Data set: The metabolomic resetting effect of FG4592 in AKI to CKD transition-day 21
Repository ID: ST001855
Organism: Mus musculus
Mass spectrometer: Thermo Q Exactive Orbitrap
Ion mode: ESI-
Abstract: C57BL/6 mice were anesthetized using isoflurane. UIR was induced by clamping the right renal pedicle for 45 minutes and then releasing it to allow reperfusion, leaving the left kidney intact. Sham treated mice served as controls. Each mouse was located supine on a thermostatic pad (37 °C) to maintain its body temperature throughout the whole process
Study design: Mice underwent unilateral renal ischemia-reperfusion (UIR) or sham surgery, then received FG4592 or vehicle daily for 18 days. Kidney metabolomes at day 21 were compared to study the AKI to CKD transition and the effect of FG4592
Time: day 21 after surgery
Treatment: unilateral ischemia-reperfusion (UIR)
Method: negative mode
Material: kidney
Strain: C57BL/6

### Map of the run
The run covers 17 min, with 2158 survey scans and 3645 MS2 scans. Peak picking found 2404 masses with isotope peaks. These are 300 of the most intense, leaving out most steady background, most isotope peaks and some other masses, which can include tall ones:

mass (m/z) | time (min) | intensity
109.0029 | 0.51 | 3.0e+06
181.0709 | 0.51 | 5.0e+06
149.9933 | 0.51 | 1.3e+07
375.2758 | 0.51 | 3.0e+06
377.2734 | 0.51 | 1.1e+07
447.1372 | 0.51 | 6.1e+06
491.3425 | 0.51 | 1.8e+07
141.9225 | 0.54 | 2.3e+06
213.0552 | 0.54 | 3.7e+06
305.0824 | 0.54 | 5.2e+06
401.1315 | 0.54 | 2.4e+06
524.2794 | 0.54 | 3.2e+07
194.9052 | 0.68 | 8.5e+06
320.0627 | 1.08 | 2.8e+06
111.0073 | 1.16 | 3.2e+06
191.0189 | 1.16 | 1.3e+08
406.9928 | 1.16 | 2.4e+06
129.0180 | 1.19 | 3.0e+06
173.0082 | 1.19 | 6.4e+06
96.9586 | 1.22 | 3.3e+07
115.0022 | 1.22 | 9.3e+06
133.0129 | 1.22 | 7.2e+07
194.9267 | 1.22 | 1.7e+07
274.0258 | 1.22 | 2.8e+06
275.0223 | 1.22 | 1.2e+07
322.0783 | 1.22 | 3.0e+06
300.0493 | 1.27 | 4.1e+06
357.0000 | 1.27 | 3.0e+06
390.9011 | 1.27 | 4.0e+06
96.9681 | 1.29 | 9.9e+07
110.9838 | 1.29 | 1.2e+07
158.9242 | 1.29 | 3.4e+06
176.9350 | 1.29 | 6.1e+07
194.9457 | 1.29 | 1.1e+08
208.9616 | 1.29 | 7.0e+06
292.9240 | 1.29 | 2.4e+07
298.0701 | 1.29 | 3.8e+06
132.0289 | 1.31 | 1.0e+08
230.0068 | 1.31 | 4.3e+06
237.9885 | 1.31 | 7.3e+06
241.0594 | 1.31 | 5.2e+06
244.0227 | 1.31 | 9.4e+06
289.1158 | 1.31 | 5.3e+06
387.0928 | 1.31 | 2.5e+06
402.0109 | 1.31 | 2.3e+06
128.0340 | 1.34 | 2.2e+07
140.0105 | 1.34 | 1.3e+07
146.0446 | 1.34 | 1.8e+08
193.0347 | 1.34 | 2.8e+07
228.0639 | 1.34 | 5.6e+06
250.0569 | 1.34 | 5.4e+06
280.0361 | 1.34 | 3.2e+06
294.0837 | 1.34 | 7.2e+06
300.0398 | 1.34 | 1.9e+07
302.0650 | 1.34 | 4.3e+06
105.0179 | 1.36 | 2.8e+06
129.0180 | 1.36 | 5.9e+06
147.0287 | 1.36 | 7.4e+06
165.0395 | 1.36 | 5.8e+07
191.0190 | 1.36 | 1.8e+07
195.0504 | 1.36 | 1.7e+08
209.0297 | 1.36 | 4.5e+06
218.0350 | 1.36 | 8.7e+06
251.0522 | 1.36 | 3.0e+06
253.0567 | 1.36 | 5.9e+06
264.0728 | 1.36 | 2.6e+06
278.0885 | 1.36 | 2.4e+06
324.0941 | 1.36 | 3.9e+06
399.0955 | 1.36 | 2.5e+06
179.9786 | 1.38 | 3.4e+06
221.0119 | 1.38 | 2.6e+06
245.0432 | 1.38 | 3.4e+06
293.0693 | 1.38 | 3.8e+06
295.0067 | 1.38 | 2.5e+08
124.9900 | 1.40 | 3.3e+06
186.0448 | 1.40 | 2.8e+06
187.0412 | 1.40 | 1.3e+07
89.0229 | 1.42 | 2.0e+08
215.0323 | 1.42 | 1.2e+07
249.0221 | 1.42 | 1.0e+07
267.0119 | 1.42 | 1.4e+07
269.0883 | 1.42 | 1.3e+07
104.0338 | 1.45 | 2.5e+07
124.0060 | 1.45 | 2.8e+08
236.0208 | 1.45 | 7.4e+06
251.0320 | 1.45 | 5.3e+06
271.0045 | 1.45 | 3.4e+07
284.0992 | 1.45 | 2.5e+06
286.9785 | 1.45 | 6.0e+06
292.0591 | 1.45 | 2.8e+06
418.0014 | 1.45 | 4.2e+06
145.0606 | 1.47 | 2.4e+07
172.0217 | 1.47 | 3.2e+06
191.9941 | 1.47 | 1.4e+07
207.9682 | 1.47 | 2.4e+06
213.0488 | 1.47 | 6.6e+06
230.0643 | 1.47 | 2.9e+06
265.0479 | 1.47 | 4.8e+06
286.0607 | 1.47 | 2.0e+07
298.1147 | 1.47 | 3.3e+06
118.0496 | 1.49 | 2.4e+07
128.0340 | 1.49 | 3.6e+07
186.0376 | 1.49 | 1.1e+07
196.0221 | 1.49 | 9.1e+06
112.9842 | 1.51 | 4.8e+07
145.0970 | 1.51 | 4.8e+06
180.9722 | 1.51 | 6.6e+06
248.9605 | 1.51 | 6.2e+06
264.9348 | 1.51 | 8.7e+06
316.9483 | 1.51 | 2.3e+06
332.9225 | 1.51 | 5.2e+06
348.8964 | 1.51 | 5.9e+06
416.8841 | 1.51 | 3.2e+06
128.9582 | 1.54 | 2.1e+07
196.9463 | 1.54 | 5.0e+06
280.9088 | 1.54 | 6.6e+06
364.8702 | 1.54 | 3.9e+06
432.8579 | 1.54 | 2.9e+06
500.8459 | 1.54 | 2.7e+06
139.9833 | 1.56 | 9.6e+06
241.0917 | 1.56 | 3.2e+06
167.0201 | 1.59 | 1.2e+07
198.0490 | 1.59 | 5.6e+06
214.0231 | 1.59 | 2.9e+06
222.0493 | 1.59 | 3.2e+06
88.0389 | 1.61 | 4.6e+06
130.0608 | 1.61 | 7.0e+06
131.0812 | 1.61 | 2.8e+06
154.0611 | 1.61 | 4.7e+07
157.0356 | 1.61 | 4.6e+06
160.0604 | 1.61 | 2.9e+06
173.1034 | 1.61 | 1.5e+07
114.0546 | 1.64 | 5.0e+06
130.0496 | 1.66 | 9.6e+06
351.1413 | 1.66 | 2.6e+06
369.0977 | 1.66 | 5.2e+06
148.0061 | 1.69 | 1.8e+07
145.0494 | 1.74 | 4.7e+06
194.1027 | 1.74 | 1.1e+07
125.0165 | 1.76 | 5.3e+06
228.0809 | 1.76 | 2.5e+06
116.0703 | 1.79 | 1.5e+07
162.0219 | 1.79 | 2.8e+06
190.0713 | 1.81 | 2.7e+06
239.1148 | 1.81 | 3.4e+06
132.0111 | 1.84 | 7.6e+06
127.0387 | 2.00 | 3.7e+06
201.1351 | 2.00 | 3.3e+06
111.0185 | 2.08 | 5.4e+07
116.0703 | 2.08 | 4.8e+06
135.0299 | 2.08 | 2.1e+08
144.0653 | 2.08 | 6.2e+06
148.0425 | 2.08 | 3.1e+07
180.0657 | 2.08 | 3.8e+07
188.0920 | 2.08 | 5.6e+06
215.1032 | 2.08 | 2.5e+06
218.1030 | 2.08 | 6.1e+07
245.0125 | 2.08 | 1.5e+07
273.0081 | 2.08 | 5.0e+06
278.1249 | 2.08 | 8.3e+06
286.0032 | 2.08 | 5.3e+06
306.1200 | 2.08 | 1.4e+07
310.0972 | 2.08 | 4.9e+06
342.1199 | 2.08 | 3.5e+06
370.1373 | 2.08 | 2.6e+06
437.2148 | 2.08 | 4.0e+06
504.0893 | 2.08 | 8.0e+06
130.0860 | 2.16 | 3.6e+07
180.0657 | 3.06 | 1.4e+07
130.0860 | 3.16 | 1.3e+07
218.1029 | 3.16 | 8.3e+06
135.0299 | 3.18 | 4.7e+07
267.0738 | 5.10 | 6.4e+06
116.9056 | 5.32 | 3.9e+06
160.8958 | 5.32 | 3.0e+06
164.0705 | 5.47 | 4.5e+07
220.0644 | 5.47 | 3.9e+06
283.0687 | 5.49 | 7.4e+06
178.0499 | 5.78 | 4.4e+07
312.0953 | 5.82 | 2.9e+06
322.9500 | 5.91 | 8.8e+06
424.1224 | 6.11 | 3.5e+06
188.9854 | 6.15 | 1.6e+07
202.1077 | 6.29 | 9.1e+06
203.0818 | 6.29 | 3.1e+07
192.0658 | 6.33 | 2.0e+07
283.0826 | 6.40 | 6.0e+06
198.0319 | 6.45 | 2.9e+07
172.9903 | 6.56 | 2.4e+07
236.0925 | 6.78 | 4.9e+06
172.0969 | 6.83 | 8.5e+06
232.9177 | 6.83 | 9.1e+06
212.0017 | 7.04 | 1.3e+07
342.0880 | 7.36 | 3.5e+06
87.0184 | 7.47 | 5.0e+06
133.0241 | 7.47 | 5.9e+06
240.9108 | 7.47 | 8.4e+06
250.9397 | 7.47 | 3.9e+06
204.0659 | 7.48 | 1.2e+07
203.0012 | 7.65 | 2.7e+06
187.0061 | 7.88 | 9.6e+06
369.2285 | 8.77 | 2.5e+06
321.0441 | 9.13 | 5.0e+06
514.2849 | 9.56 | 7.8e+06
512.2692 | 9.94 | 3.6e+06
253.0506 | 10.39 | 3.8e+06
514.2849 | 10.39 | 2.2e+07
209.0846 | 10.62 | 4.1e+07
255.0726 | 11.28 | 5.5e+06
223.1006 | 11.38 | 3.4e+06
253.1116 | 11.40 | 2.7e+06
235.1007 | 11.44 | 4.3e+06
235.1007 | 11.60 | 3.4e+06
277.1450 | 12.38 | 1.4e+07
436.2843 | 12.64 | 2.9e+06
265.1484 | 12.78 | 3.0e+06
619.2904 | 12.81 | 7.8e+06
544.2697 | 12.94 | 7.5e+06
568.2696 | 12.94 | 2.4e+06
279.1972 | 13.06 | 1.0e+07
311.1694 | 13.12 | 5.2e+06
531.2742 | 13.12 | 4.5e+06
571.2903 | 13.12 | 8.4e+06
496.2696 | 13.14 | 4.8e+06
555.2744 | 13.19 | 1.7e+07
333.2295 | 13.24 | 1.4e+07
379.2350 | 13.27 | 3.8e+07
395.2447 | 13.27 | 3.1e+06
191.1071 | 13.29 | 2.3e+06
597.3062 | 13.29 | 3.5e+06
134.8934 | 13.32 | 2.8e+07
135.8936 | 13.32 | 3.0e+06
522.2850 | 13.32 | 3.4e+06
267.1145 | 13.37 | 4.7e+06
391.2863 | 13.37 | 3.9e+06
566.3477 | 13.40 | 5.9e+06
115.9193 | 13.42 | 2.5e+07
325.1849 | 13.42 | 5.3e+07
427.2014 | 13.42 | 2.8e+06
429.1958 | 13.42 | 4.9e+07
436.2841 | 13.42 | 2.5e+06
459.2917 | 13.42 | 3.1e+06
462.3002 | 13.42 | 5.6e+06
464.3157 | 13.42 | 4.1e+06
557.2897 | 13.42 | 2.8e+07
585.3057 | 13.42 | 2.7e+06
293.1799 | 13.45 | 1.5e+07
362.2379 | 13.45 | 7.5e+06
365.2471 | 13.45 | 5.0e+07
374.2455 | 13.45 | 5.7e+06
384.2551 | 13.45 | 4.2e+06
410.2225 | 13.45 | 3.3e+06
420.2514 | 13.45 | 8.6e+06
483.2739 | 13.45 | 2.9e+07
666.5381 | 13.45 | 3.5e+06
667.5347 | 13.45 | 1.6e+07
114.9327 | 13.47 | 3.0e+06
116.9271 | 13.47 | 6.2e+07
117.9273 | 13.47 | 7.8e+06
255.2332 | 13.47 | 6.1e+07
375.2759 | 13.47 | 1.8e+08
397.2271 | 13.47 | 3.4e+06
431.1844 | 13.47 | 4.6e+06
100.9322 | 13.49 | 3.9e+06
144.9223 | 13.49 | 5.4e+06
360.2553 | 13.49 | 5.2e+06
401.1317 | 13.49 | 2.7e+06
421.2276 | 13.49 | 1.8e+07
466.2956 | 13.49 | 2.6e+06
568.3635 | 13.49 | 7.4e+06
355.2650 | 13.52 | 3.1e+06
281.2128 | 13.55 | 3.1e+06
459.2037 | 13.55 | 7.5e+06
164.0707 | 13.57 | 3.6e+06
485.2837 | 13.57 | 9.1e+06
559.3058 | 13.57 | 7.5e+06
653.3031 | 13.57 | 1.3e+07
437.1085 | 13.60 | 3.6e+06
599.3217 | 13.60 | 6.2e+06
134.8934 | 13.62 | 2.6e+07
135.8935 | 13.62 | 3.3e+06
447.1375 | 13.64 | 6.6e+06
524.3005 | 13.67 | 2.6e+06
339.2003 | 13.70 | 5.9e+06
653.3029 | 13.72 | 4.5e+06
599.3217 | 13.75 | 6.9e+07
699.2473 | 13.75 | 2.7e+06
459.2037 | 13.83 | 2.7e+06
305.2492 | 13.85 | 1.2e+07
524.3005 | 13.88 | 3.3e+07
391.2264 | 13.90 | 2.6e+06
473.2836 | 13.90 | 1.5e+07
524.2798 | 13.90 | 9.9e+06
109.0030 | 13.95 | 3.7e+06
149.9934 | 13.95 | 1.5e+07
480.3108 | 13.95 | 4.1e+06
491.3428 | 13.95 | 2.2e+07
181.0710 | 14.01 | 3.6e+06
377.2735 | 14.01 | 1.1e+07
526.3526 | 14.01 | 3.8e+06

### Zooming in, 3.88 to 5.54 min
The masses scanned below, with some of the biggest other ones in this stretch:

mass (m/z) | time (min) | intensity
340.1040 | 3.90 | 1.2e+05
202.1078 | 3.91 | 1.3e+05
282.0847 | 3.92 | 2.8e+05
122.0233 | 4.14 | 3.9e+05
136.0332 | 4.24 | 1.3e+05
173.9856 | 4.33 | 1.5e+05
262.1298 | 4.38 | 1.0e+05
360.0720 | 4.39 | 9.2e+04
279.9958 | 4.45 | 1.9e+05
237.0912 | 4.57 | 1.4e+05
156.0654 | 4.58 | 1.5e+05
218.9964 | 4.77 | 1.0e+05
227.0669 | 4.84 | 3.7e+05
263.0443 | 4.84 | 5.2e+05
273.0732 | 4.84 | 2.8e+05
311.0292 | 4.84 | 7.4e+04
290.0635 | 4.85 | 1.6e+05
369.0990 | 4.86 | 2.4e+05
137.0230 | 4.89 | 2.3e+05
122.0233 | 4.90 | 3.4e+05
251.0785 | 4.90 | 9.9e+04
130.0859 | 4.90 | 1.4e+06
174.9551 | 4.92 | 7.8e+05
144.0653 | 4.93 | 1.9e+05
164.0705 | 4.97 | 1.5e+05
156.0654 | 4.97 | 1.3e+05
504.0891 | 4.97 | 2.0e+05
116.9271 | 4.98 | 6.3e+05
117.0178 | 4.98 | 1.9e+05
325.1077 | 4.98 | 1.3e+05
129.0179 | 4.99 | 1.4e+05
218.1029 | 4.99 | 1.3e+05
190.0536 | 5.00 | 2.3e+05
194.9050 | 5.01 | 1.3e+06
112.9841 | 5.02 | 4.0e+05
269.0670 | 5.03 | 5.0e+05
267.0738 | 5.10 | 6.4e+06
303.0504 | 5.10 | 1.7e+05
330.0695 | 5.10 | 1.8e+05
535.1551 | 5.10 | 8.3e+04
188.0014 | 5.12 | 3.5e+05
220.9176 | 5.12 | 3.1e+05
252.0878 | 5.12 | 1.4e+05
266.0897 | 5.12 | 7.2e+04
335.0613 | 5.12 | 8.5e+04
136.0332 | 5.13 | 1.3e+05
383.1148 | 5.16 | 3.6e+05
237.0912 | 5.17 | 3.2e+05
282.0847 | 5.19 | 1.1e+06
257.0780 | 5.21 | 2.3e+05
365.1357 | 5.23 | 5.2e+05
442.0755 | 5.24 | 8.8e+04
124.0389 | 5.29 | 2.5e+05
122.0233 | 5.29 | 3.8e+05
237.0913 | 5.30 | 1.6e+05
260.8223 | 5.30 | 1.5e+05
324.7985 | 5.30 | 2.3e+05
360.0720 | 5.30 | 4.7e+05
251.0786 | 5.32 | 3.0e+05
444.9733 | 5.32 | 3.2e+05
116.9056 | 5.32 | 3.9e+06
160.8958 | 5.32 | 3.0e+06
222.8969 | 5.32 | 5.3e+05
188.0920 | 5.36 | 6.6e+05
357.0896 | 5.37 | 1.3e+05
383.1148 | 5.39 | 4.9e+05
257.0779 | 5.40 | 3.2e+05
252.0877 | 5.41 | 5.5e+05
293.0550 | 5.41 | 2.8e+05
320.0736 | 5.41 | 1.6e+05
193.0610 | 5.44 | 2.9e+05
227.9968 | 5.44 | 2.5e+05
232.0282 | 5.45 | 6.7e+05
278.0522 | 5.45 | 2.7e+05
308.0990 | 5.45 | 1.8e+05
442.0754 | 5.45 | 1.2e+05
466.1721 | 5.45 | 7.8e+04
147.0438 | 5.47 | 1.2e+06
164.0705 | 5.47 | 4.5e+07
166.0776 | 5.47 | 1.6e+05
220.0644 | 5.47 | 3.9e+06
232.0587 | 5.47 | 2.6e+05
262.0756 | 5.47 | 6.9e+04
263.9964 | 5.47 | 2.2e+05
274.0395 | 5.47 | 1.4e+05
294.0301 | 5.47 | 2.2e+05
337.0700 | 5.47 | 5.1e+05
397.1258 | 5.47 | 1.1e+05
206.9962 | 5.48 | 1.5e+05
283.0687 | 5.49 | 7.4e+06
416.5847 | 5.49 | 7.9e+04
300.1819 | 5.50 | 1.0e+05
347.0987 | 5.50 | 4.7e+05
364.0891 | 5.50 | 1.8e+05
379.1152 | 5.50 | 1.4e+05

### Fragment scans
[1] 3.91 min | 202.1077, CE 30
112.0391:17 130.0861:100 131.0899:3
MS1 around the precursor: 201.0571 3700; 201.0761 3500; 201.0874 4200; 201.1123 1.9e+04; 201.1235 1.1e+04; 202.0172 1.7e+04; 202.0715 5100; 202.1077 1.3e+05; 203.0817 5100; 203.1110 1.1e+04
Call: C9H16NO4-; most likely C9H17NO4 as [M-H]-. No structure assigned. Class: Carboxylic acids and derivatives.
Annotated peaks:
m/z 112.0391 C5H6NO2-
m/z 130.0861 C6H12NO2-
Candidates for C9H17NO4 [M-H]-, with the chance of each:
2-(2-carboxyethylamino)-4-methylpentanoic acid, CC(C)CC(NCCC(=O)O)C(=O)O: 0.06
2-(2-carboxyethylamino)-3-methylpentanoic acid, CCC(C)C(NCCC(=O)O)C(=O)O: 0.03
3-hydroxypropionyl leucine, CC(C)CC(NC(=O)CCO)C(=O)O: 0.03
something else: 0.88

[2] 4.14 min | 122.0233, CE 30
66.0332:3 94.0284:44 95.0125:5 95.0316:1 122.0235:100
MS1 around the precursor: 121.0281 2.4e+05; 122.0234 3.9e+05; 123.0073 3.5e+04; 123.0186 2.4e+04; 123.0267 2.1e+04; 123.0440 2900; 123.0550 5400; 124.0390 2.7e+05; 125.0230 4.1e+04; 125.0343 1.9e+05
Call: C6H4NO2-; most likely C6H5NO2 as [M-H]-. No structure assigned.
Annotated peaks:
m/z 66.0332 C4H4N-
m/z 94.0284 C5H4NO-
m/z 95.0125 C5H3O2-
m/z 122.0235 C6H4NO2- precursor

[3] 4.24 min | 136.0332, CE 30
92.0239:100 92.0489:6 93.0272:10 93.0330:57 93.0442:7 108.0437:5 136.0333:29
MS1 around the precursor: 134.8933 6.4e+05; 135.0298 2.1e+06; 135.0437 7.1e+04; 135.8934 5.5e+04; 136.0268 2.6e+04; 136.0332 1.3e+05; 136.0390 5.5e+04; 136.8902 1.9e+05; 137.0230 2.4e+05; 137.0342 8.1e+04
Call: Tentative composition C5H3N4O-. Class: Imidazopyrimidines. What was isolated is the M+1 isotope of that ion. The spectrum may be mixed.

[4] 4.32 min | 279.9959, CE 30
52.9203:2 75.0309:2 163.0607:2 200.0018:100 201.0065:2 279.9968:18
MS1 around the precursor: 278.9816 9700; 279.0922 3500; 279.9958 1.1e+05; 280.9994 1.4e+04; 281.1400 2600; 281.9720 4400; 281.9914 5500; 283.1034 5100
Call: Tentative formulas, best first: C4H12NO9P2-, score 0.17; C10H12Cl2NO2S-, score 0.15.

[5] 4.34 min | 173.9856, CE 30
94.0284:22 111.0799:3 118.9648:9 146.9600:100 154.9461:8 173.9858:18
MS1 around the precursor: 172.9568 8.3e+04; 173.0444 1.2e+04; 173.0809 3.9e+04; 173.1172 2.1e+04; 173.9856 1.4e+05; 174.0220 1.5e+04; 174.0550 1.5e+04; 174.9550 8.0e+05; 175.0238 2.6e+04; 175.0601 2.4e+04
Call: C5H4NO4S-; most likely C5H5NO4S as [M-H]-. No structure assigned.
Annotated peaks:
m/z 94.0284 C5H4NO-
m/z 173.9858 C5H4NO4S- precursor

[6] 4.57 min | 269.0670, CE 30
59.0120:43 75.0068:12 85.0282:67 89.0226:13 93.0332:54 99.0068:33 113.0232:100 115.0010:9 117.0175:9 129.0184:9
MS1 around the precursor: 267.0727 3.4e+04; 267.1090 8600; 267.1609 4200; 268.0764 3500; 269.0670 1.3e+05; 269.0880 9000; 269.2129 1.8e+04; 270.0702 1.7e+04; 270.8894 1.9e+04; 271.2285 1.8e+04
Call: Neutral formula C12H14O7 ([M-H]-); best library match Phenyl glucuronide, SMILES O=C(O)C1OC(Oc2ccccc2)C(O)C(O)C1O. No standard was run, so an isomer is possible. Compound class: Organooxygen compounds.
Annotated peaks:
m/z 59.0120 C2H3O2-
m/z 75.0068 C2H3O3-
m/z 85.0282 C4H5O2-
m/z 89.0226 C3H5O3-
m/z 93.0332 C6H5O-
m/z 99.0068 C4H3O3-
m/z 113.0232 C5H5O3-
m/z 115.0010 C4H3O4-
m/z 117.0175 C4H5O4-
m/z 129.0184 C5H5O4-

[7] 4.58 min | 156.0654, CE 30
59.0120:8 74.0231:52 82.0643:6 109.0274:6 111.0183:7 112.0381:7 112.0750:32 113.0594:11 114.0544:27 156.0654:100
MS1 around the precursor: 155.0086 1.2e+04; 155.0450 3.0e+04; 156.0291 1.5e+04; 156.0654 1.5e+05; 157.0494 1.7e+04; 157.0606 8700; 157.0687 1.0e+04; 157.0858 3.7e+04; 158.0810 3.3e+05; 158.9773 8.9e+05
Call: Tentative composition C7H10NO3-.
Annotated peaks:
m/z 59.0120 C2H3O2-
m/z 74.0231 C2H4NO2-
m/z 82.0643 C5H8N-
m/z 109.0274 C6H5O2-
m/z 112.0381 C5H6NO2-
m/z 112.0750 C6H10NO-
m/z 113.0594 C6H9O2-
m/z 114.0544 C5H8NO2-
m/z 156.0654 C7H10NO3- precursor
Candidates for C7H11NO3 [M-H]-, with the chance of each:
CC(C)=CC(=O)NCC(=O)O: 0.13
Tiglylglycine, CC=C(C)C(=O)NCC(=O)O: 0.08
something else: 0.79

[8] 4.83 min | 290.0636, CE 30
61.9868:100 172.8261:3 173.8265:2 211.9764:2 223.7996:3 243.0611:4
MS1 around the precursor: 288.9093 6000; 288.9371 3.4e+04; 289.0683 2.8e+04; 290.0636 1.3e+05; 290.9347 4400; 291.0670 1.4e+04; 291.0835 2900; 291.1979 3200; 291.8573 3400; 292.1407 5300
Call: Tentative formulas, best first: C7H17NO9P-, score 0.43; C14H12NO6-, score 0.21; C12H11F3NO4-, score 0.08.

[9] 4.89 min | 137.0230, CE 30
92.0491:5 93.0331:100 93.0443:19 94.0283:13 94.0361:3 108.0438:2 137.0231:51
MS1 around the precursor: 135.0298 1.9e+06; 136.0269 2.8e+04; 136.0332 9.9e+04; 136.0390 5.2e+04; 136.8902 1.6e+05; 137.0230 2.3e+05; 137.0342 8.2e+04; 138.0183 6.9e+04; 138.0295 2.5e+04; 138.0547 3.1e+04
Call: Precursor loses CO2 to 93.0331. Tentative formulas, best first: C7H5O3-, score 0.96. Top candidate: [M-H]- of C7H6O3. The spectrum may be mixed.

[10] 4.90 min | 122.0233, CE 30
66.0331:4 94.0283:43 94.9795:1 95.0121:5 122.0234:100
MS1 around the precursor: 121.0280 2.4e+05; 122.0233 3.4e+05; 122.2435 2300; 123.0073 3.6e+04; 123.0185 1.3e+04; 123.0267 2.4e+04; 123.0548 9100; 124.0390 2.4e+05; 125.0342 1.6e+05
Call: C6H4NO2-; most likely C6H5NO2 as [M-H]-. No structure assigned.
Annotated peaks:
m/z 66.0331 C4H4N-
m/z 94.0283 C5H4NO-
m/z 95.0121 C5H3O2-
m/z 122.0234 C6H4NO2- precursor

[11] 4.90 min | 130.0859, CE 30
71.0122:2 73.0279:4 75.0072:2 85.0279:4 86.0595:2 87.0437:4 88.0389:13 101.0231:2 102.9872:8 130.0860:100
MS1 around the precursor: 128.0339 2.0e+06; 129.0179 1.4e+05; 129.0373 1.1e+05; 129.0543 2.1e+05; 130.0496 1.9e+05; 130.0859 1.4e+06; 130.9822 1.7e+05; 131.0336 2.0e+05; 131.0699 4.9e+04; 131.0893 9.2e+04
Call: C6H12NO2-; most likely C6H13NO2 as [M-H]-. No structure assigned.
Annotated peaks:
m/z 71.0122 C3H3O2-
m/z 73.0279 C3H5O2-
m/z 85.0279 C4H5O2-
m/z 86.0595 C4H8NO-
m/z 87.0437 C4H7O2-
m/z 88.0389 C3H6NO2-
m/z 130.0860 C6H12NO2- precursor

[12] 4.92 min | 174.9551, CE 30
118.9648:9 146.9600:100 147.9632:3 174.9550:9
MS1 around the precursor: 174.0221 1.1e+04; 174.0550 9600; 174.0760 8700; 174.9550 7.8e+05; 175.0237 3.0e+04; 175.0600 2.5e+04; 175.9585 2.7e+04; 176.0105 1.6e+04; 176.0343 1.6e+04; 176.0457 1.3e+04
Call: Likely inorganic or metal-containing ion.

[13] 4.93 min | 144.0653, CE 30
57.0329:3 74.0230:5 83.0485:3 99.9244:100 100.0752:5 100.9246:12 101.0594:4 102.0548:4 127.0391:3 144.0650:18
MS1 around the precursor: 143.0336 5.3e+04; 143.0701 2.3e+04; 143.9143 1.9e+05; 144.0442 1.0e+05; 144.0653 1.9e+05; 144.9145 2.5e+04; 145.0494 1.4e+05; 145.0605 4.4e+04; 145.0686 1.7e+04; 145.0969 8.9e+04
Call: Composition C6H10NO3-; not identified further. Some main peaks are unassigned, so the spectrum may be mixed. The spectrum may be mixed.

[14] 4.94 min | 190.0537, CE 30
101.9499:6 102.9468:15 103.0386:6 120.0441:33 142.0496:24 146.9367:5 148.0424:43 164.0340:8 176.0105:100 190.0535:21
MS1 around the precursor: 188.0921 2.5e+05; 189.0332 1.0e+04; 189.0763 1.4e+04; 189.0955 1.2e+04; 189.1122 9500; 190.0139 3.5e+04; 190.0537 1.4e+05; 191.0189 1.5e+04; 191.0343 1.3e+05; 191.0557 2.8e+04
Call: Composition C7H12NO3S-; not identified further.

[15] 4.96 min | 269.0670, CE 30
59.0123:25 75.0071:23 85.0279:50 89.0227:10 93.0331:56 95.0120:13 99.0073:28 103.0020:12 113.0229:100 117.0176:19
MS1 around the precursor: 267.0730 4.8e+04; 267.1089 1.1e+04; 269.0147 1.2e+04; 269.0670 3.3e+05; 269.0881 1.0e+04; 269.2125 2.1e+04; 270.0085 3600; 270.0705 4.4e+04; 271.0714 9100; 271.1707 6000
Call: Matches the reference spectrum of Phenyl glucuronide. Formula C12H14O7, ion [M-H]-, structure O=C(O)C1OC(Oc2ccccc2)C(O)C(O)C1O. No standard was run, so an isomer is possible. Belongs to Organooxygen compounds.
Annotated peaks:
m/z 59.0123 C2H3O2-
m/z 75.0071 C2H3O3-
m/z 85.0279 C4H5O2-
m/z 89.0227 C3H5O3-
m/z 93.0331 C6H5O-
m/z 95.0120 C5H3O2-
m/z 99.0073 C4H3O3-
m/z 103.0020 C3H3O4-
m/z 113.0229 C5H5O3-
m/z 117.0176 C4H5O4-

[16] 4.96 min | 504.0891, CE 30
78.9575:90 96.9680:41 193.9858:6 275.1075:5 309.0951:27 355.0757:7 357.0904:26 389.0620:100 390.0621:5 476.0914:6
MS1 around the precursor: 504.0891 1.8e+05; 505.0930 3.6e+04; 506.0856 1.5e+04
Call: Tentative formulas, best first: C19H23NO13P-, score 0.48.

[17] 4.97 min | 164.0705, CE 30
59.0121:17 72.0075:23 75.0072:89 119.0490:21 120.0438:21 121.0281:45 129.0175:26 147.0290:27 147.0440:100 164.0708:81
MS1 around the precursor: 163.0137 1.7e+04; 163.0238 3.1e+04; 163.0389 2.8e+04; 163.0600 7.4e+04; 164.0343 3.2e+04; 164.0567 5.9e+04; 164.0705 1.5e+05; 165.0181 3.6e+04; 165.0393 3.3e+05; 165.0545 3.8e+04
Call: [M-H]- of C9H11NO2; probably Phenylalanine, NC(Cc1ccccc1)C(=O)O or a near isomer. Class: Carboxylic acids and derivatives.
Annotated peaks:
m/z 59.0121 C2H3O2-
m/z 72.0075 C2H2NO2-
m/z 119.0490 C8H7O-
m/z 120.0438 C7H6NO-
m/z 121.0281 C7H5O2-
m/z 147.0440 C9H7O2-
m/z 164.0708 C9H10NO2- precursor
Candidates for C9H11NO2 [M-H]-, with the chance of each:
Phenylalanine, NC(Cc1ccccc1)C(=O)O: 0.48
something else: 0.52

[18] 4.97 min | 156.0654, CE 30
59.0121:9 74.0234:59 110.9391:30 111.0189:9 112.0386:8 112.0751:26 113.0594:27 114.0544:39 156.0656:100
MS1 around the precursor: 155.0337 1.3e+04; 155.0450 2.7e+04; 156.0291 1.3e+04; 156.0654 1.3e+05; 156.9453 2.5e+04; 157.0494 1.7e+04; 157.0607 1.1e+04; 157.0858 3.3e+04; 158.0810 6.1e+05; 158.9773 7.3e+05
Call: Tentative composition C7H10NO3-.
Annotated peaks:
m/z 59.0121 C2H3O2-
m/z 74.0234 C2H4NO2-
m/z 112.0386 C5H6NO2-
m/z 112.0751 C6H10NO-
m/z 113.0594 C6H9O2-
m/z 114.0544 C5H8NO2-
m/z 156.0656 C7H10NO3- precursor
Candidates for C7H11NO3 [M-H]-, with the chance of each:
CC(C)=CC(=O)NCC(=O)O: 0.13
Tiglylglycine, CC=C(C)C(=O)NCC(=O)O: 0.08
something else: 0.79

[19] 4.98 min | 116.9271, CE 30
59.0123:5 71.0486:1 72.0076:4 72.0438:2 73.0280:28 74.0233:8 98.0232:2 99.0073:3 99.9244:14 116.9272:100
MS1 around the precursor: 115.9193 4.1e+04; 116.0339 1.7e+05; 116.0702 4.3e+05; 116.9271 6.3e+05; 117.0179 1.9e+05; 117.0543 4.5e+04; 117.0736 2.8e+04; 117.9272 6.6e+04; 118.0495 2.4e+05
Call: Unknown.

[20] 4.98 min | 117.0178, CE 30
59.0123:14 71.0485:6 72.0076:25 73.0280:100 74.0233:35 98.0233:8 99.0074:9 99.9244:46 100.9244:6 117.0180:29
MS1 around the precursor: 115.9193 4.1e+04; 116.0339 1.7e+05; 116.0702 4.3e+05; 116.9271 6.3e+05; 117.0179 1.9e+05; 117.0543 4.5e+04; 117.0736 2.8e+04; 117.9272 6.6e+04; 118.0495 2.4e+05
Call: Precursor loses CO2 to 73.0280. Small ions: 73.0280 C3H5O2-, 72.0076 C2H2NO2-, 59.0123 C2H3O2-. The spectrum may be mixed.

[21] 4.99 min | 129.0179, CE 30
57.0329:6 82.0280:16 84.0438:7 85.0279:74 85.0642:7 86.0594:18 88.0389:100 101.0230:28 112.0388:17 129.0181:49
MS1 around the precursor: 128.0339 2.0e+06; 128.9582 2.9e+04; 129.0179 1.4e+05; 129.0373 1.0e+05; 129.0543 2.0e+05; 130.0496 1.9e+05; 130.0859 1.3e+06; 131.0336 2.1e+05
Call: Composition C5H5O4-; not identified further. This scan alone may not settle the call. The spectrum may be mixed.

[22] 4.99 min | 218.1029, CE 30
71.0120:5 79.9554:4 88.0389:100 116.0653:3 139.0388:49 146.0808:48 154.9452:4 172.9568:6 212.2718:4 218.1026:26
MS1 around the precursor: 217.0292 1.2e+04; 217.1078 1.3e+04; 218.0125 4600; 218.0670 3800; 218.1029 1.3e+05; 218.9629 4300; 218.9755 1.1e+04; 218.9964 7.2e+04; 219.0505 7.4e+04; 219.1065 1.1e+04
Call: Composition C9H16NO5-; not identified further.
Annotated peaks:
m/z 71.0120 C3H3O2-
m/z 88.0389 C3H6NO2-
m/z 139.0388 C7H7O3-
m/z 146.0808 C6H12NO3-
m/z 218.1026 C9H16NO5- precursor

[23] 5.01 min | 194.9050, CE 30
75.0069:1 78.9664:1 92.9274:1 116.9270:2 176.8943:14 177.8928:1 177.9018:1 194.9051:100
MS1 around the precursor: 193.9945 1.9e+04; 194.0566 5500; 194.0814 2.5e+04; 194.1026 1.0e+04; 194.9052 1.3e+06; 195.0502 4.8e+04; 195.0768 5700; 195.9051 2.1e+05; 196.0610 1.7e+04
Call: Likely inorganic or metal-containing ion.

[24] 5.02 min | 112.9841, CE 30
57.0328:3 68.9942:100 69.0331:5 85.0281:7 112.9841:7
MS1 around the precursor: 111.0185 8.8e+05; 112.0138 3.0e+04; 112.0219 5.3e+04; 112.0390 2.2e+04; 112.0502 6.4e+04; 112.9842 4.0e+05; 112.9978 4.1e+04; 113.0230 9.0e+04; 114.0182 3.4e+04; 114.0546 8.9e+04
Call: [M-H]- of C2HF3O2, probably Trifluoroacetic acid, O=C(O)C(F)(F)F. Class: Carboxylic acids and derivatives.
Annotated peaks:
m/z 68.9942 CF3-
m/z 112.9841 C2F3O2- precursor
Candidates for C2HF3O2 [M-H]-, with the chance of each:
Trifluoroacetic acid, O=C(O)C(F)(F)F: 0.82
something else: 0.18

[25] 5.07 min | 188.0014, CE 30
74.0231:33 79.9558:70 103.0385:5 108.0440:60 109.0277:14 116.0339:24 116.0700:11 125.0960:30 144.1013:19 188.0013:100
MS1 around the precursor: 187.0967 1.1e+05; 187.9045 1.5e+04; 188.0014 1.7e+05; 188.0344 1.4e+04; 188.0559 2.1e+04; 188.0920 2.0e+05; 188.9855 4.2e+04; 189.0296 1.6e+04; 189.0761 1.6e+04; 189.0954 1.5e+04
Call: C6H6NO4S-; most likely C6H7NO4S as [M-H]-. No structure assigned.
Annotated peaks:
m/z 74.0231 C2H4NO2-
m/z 108.0440 C6H6NO-
m/z 109.0277 C6H5O2-
m/z 116.0339 C4H6NO3-
m/z 188.0013 C6H6NO4S- precursor
Candidates for C6H7NO4S [M-H]-, with the chance of each:
2-Aminophenyl sulfate, Nc1ccccc1OS(=O)(=O)O: 0.04
2-aminophenol-4-sulfonic acid, Nc1cc(S(=O)(=O)O)ccc1O: 0.04
4-aminophenyl hydrogen sulfate, Nc1ccc(OS(=O)(=O)O)cc1: 0.03
something else: 0.89

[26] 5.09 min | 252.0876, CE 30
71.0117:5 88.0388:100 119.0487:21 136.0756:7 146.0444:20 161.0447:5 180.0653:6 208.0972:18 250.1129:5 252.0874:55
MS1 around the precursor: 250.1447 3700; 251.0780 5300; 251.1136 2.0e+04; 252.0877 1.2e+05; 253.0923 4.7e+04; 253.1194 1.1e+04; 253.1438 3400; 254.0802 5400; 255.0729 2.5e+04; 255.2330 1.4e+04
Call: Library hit: N-Lactoyl-tyrosine (N-Lac-Tyr); C12H15NO5; [M-H]-; Oc1ccc(CC(N=C(O)C(C)O)C(=O)O)cc1. No standard was run, so an isomer is possible. Belongs to Organic acids and derivatives / Carboxylic acids and derivatives.
Annotated peaks:
m/z 71.0117 C3H3O2-
m/z 88.0388 C3H6NO2-
m/z 119.0487 C8H7O-
m/z 136.0756 C8H10NO-
m/z 146.0444 C5H8NO4- (*C(N=C(O)C(C)O)C(=O)O)
m/z 180.0653 C9H10NO3-
m/z 208.0972 C11H14NO3-
m/z 252.0874 C12H14NO5- precursor

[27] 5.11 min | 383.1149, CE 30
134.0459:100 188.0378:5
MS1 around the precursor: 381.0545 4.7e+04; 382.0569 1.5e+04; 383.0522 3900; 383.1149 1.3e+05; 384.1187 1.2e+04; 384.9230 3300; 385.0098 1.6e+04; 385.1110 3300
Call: S-adenosylhomocysteine, C14H20N6O5S, [M-H]-, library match (level 2). SMILES NC(CCSCC1OC(n2cnc3c(N)ncnc32)C(O)C1O)C(=O)O Regioisomers cannot be ruled out by MS2. (Nucleosides, nucleotides, and analogues > 5-deoxyribonucleosides).
Annotated peaks:
m/z 188.0378 C7H10NO3S-

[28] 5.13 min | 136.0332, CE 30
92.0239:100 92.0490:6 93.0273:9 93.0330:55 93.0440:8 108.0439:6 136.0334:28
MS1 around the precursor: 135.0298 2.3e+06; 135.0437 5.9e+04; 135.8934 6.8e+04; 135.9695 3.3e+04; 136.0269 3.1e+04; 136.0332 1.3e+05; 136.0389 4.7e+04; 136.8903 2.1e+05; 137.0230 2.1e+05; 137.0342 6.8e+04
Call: Composition C5H3N4O-; not identified further. Class: Imidazopyrimidines. What was isolated is the M+1 isotope of that ion. The spectrum may be mixed.

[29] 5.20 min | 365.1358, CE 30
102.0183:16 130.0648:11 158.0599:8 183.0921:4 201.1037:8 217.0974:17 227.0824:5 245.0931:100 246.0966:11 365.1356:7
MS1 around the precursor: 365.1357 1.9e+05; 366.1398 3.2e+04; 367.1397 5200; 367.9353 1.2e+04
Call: C17H21N2O7-; most likely C17H22N2O7 as [M-H]-. No structure assigned.
Annotated peaks:
m/z 102.0183 C3H4NO3-
m/z 130.0648 C9H8N-
m/z 158.0599 C10H8NO-
m/z 183.0921 C12H11N2-
m/z 201.1037 C12H13N2O-
m/z 217.0974 C12H13N2O2-
m/z 227.0824 C13H11N2O2-
m/z 245.0931 C13H13N2O3-
m/z 365.1356 C17H21N2O7- precursor
Candidates for C17H22N2O7 [M-H]-, with the chance of each:
Tryptophan 2-C-mannoside, NC(Cc1c(C2OC(CO)C(O)C(O)C2O)[nH]c2ccccc12)C(=O)O: 0.25
O=CC(NC(Cc1c[nH]c2ccccc12)C(=O)O)C(O)C(O)C(O)CO (in silico): 0.06
O=C(NCCc1c[nH]c2ccccc12)C(=O)C(O)C(O)C(O)C(O)CO (in silico): 0.04
something else: 0.65

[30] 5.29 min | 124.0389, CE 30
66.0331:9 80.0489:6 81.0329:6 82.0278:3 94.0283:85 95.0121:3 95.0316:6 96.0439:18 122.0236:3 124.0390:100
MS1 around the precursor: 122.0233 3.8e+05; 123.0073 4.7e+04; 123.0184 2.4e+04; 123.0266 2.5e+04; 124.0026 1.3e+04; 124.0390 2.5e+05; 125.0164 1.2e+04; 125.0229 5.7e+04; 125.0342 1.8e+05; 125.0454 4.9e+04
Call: C6H6NO2-; most likely C6H7NO2 as [M-H]-. No structure assigned. Class: Organooxygen compounds.
Annotated peaks:
m/z 66.0331 C4H4N-
m/z 80.0489 C5H6N-
m/z 81.0329 C5H5O-
m/z 94.0283 C5H4NO-
m/z 96.0439 C5H6NO-
m/z 124.0390 C6H6NO2- precursor
Candidates for C6H7NO2 [M-H]-, with the chance of each:
5-(hydroxymethyl)-1H-pyrrole-2-carbaldehyde, O=Cc1ccc(CO)[nH]1: 0.12
4-(hydroxymethyl)-1H-pyrrole-2-carbaldehyde, O=Cc1cc(CO)c[nH]1: 0.12
3-(hydroxymethyl)-1H-pyrrole-2-carbaldehyde, O=Cc1[nH]ccc1CO: 0.09
something else: 0.67

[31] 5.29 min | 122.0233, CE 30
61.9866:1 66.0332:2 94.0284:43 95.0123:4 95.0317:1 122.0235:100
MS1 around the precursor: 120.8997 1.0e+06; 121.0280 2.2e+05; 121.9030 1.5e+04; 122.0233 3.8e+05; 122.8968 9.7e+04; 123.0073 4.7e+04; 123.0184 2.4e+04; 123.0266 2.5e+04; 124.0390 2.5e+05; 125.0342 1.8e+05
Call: C6H4NO2-; most likely C6H5NO2 as [M-H]-. No structure assigned.
Annotated peaks:
m/z 94.0284 C5H4NO-
m/z 95.0123 C5H3O2-
m/z 122.0235 C6H4NO2- precursor

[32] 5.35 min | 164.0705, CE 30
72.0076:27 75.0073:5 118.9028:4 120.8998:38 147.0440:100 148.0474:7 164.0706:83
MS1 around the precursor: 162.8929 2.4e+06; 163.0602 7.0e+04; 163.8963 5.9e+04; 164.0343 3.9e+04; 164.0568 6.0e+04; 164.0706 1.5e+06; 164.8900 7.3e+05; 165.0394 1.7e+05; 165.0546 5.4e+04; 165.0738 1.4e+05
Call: Phenylalanine, NC(Cc1ccccc1)C(=O)O or a close isomer (C9H11NO2, [M-H]-). Class: Carboxylic acids and derivatives.
Annotated peaks:
m/z 72.0076 C2H2NO2-
m/z 147.0440 C9H7O2-
m/z 164.0706 C9H10NO2- precursor
Candidates for C9H11NO2 [M-H]-, with the chance of each:
Phenylalanine, NC(Cc1ccccc1)C(=O)O: 0.46
something else: 0.54

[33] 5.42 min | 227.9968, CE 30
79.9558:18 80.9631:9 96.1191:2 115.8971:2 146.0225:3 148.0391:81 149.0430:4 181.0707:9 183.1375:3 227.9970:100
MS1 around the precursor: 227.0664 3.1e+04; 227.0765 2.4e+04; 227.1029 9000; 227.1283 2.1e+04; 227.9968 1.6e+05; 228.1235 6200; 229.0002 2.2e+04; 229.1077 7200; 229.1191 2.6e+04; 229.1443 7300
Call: C8H6NO5S-; most likely C8H7NO5S as [M-H]-. No structure assigned.
Annotated peaks:
m/z 80.9631 HO3S-
m/z 148.0391 C8H6NO2-
m/z 227.9970 C8H6NO5S- precursor
Candidates for C8H7NO5S [M-H]-, with the chance of each:
(5-hydroxy-1H-indol-6-yl) hydrogen sulfate, O=S(=O)(O)Oc1cc2[nH]ccc2cc1O: 0.07
5,6-dihydroxyindole-1-sulfonic acid, O=S(=O)(O)n1ccc2cc(O)c(O)cc21: 0.04
N#CCc1ccc(O)c(OS(=O)(=O)O)c1 (in silico): 0.03
something else: 0.86

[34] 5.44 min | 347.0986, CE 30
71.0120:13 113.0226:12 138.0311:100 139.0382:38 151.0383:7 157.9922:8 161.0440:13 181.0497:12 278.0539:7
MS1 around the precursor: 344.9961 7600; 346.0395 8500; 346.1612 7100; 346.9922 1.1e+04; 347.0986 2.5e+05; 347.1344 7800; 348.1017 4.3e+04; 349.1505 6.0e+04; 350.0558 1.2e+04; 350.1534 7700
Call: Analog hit: Arbutin | OCC1OC(Oc2ccc(O)cc2)C(O)C(O)C1O | [M+HCOO]- | delta +30.0106 | +CH2O. So [M+HCOO]- of C13H18O8. The formula is firmer than the structure.
Annotated peaks:
m/z 71.0120 C3H3O2-
m/z 113.0226 C5H5O3-
m/z 139.0382 C7H7O3-
m/z 151.0383 C8H7O3-
m/z 161.0440 C6H9O5-
m/z 181.0497 C9H9O4-

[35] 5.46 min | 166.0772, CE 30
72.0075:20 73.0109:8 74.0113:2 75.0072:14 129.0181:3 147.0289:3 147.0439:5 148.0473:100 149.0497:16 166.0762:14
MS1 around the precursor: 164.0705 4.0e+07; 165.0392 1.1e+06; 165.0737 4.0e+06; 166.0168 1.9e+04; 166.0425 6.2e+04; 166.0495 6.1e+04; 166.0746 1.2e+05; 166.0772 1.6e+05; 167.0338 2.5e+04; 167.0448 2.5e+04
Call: Tentative composition C9H10NO2-. What was isolated is the M+2 isotope of that ion. The spectrum may be mixed.

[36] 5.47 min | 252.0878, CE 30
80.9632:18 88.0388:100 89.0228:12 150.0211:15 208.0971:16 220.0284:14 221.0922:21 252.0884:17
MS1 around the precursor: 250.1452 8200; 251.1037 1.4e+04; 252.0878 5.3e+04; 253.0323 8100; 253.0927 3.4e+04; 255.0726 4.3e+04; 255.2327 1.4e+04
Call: Precursor loses CO2 to 208.0971. Small ions: 89.0228 C3H5O3-, 88.0388 C3H6NO2-.

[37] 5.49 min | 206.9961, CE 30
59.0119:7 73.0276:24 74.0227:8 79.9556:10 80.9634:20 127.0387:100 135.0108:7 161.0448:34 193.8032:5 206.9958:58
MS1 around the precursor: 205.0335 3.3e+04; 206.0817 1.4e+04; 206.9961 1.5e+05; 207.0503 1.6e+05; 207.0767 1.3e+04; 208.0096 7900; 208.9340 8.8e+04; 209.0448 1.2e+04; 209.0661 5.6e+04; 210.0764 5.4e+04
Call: C6H7O6S-; most likely C6H8O6S as [M-H]-. No structure assigned.
Annotated peaks:
m/z 59.0119 C2H3O2-
m/z 73.0276 C3H5O2-
m/z 80.9634 HO3S-
m/z 127.0387 C6H7O3-
m/z 135.0108 C4H7O3S-
m/z 206.9958 C6H7O6S- precursor
Candidates for C6H8O6S [M-H]-, with the chance of each:
furaneol sulfate, CC1=C(OS(=O)(=O)O)C(=O)C(C)O1: 0.43
4.5-Dimethyl-3-hydroxy-2,5-dihydrofuran-2-one sulfate, CC1=C(OS(=O)(=O)O)C(=O)OC1C: 0.35
something else: 0.22

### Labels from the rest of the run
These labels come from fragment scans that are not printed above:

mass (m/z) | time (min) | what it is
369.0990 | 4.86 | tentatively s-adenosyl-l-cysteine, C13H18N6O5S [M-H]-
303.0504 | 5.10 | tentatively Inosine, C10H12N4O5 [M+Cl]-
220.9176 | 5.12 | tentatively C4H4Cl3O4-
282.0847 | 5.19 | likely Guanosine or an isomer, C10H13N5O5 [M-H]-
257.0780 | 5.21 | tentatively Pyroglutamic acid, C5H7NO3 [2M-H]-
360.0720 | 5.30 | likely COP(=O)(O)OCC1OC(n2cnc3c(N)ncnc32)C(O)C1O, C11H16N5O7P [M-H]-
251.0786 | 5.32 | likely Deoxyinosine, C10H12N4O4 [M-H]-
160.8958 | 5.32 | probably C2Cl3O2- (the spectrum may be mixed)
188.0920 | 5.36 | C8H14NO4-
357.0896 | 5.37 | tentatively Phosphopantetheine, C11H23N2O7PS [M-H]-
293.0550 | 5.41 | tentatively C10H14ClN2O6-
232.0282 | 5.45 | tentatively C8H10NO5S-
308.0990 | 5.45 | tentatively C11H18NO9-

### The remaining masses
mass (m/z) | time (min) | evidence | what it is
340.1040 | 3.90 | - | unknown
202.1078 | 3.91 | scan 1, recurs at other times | probably C9H17NO4 [M-H]- (perhaps background, or a peak's tail)
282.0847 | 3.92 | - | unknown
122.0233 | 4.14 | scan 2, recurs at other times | probably C6H5NO2 [M-H]- (perhaps background, or a peak's tail)
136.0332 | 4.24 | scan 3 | perhaps an isotope peak of C5H3N4O-
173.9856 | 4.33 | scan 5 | probably C5H5NO4S [M-H]-
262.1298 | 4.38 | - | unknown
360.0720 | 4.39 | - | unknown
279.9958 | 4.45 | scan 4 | unknown
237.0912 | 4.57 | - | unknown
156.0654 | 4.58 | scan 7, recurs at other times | tentatively C7H10NO3- (perhaps background, or a peak's tail)
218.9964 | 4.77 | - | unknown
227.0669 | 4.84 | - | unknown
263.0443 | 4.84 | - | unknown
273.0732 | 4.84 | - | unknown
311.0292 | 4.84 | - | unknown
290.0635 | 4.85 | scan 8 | unknown
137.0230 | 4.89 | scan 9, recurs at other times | unknown (perhaps background, or a peak's tail)
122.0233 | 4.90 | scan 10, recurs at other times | probably C6H5NO2 [M-H]- (perhaps background, or a peak's tail)
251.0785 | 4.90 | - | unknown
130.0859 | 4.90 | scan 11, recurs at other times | probably C6H13NO2 [M-H]- (perhaps background, or a peak's tail)
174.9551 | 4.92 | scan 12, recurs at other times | probably an inorganic or metal-containing ion (perhaps background, or a peak's tail)
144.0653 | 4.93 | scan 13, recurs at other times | probably C6H10NO3- (the spectrum may be mixed) (perhaps background, or a peak's tail)
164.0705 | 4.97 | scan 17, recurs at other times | likely Phenylalanine or an isomer, C9H11NO2 [M-H]- (perhaps background, or a peak's tail)
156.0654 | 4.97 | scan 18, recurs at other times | tentatively C7H10NO3- (perhaps background, or a peak's tail)
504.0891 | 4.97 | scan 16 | unknown
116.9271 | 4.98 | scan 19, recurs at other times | unknown (perhaps background, or a peak's tail)
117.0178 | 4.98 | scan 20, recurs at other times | unknown (perhaps background, or a peak's tail)
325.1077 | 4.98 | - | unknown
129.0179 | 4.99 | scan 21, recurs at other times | probably C5H5O4- (the spectrum may be mixed) (perhaps background, or a peak's tail)
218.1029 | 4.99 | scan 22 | C9H16NO5-
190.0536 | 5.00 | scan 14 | probably C7H12NO3S-
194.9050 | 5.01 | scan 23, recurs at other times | probably an inorganic or metal-containing ion (perhaps background, or a peak's tail)
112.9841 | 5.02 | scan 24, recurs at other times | likely Trifluoroacetic acid, C2HF3O2 [M-H]-, usually a lab contaminant (perhaps background, or a peak's tail)
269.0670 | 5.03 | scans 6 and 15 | putatively Phenyl glucuronide or an isomer, C12H14O7 [M-H]-
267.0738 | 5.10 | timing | probably [M-H]- of the molecule that gives 303.0504 (tentatively Inosine)
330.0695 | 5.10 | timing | probably [M+NO3]- of the molecule that gives 303.0504 (tentatively Inosine)
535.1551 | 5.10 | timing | probably [2M-H]- of the molecule that gives 303.0504 (tentatively Inosine)
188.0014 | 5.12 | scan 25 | probably C6H7NO4S [M-H]-
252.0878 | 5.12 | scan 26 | putatively N-Lactoyl-tyrosine (N-Lac-Tyr), C12H15NO5 [M-H]-
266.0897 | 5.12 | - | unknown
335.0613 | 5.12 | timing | probably [M-H+HCOONa]- of the molecule that gives 303.0504 (tentatively Inosine)
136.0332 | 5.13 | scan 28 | perhaps an isotope peak of C5H3N4O-
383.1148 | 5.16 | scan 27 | putatively S-adenosylhomocysteine, C14H20N6O5S [M-H]-
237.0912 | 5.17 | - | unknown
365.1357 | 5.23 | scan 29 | probably C17H22N2O7 [M-H]-
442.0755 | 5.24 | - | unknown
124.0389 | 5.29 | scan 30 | probably C6H7NO2 [M-H]-
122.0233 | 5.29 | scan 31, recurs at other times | probably C6H5NO2 [M-H]- (perhaps background, or a peak's tail)
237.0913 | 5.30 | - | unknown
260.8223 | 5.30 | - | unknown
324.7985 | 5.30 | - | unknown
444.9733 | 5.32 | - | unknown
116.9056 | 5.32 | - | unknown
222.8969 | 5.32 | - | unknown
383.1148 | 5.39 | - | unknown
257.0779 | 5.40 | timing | probably [M-H]- of the molecule that gives 293.0550 (tentatively C10H14N2O6)
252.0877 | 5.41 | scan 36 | unknown
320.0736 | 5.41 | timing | probably [M+NO3]- of the molecule that gives 293.0550 (tentatively C10H14N2O6)
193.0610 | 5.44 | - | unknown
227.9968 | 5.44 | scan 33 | probably C8H7NO5S [M-H]-
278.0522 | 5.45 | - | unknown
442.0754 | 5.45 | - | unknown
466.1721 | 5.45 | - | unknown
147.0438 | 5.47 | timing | probably an in-source fragment of the molecule that gives 164.0705 (Phenylalanine or an isomer)
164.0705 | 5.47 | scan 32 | Phenylalanine or an isomer, C9H11NO2 [M-H]-
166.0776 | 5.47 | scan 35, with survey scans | probably an isotope peak of 164.0705
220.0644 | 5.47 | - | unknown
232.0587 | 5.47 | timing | probably [M-H+HCOONa]- of the molecule that gives 164.0705 (Phenylalanine or an isomer)
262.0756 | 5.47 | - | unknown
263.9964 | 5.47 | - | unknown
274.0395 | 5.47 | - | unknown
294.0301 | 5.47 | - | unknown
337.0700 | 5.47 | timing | probably [M+Cl]- of the molecule that gives 347.0987 (C13H18O8)
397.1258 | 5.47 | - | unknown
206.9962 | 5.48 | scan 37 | probably C6H8O6S [M-H]-
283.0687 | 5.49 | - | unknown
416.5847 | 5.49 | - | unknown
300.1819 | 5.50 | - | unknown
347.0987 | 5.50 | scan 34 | probably C13H18O8 [M+HCOO]-
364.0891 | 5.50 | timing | probably [M+NO3]- of the molecule that gives 347.0987 (C13H18O8)
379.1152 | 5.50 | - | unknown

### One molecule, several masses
- At 5.10 min, 5 masses probably come from one molecule, tentatively Inosine (C10H12N4O5): 303.0504 [M+Cl]-, 267.0738 [M-H]-, 330.0695 [M+NO3]-, 335.0613 [M-H+HCOONa]- and 535.1551 [2M-H]-.
- At 5.41 min, 3 masses probably come from one molecule, C10H14N2O6: 293.0550 [M+Cl]-, 257.0779 [M-H]- and 320.0736 [M+NO3]-.
- At 5.47 min, 3 masses probably come from one molecule, Phenylalanine or an isomer (C9H11NO2): 164.0705 [M-H]-, 232.0587 [M-H+HCOONa]- and 147.0438 fragment.
- At 5.50 min, 3 masses probably come from one molecule, C13H18O8: 347.0987 [M+HCOO]-, 337.0700 [M+Cl]- and 364.0891 [M+NO3]-.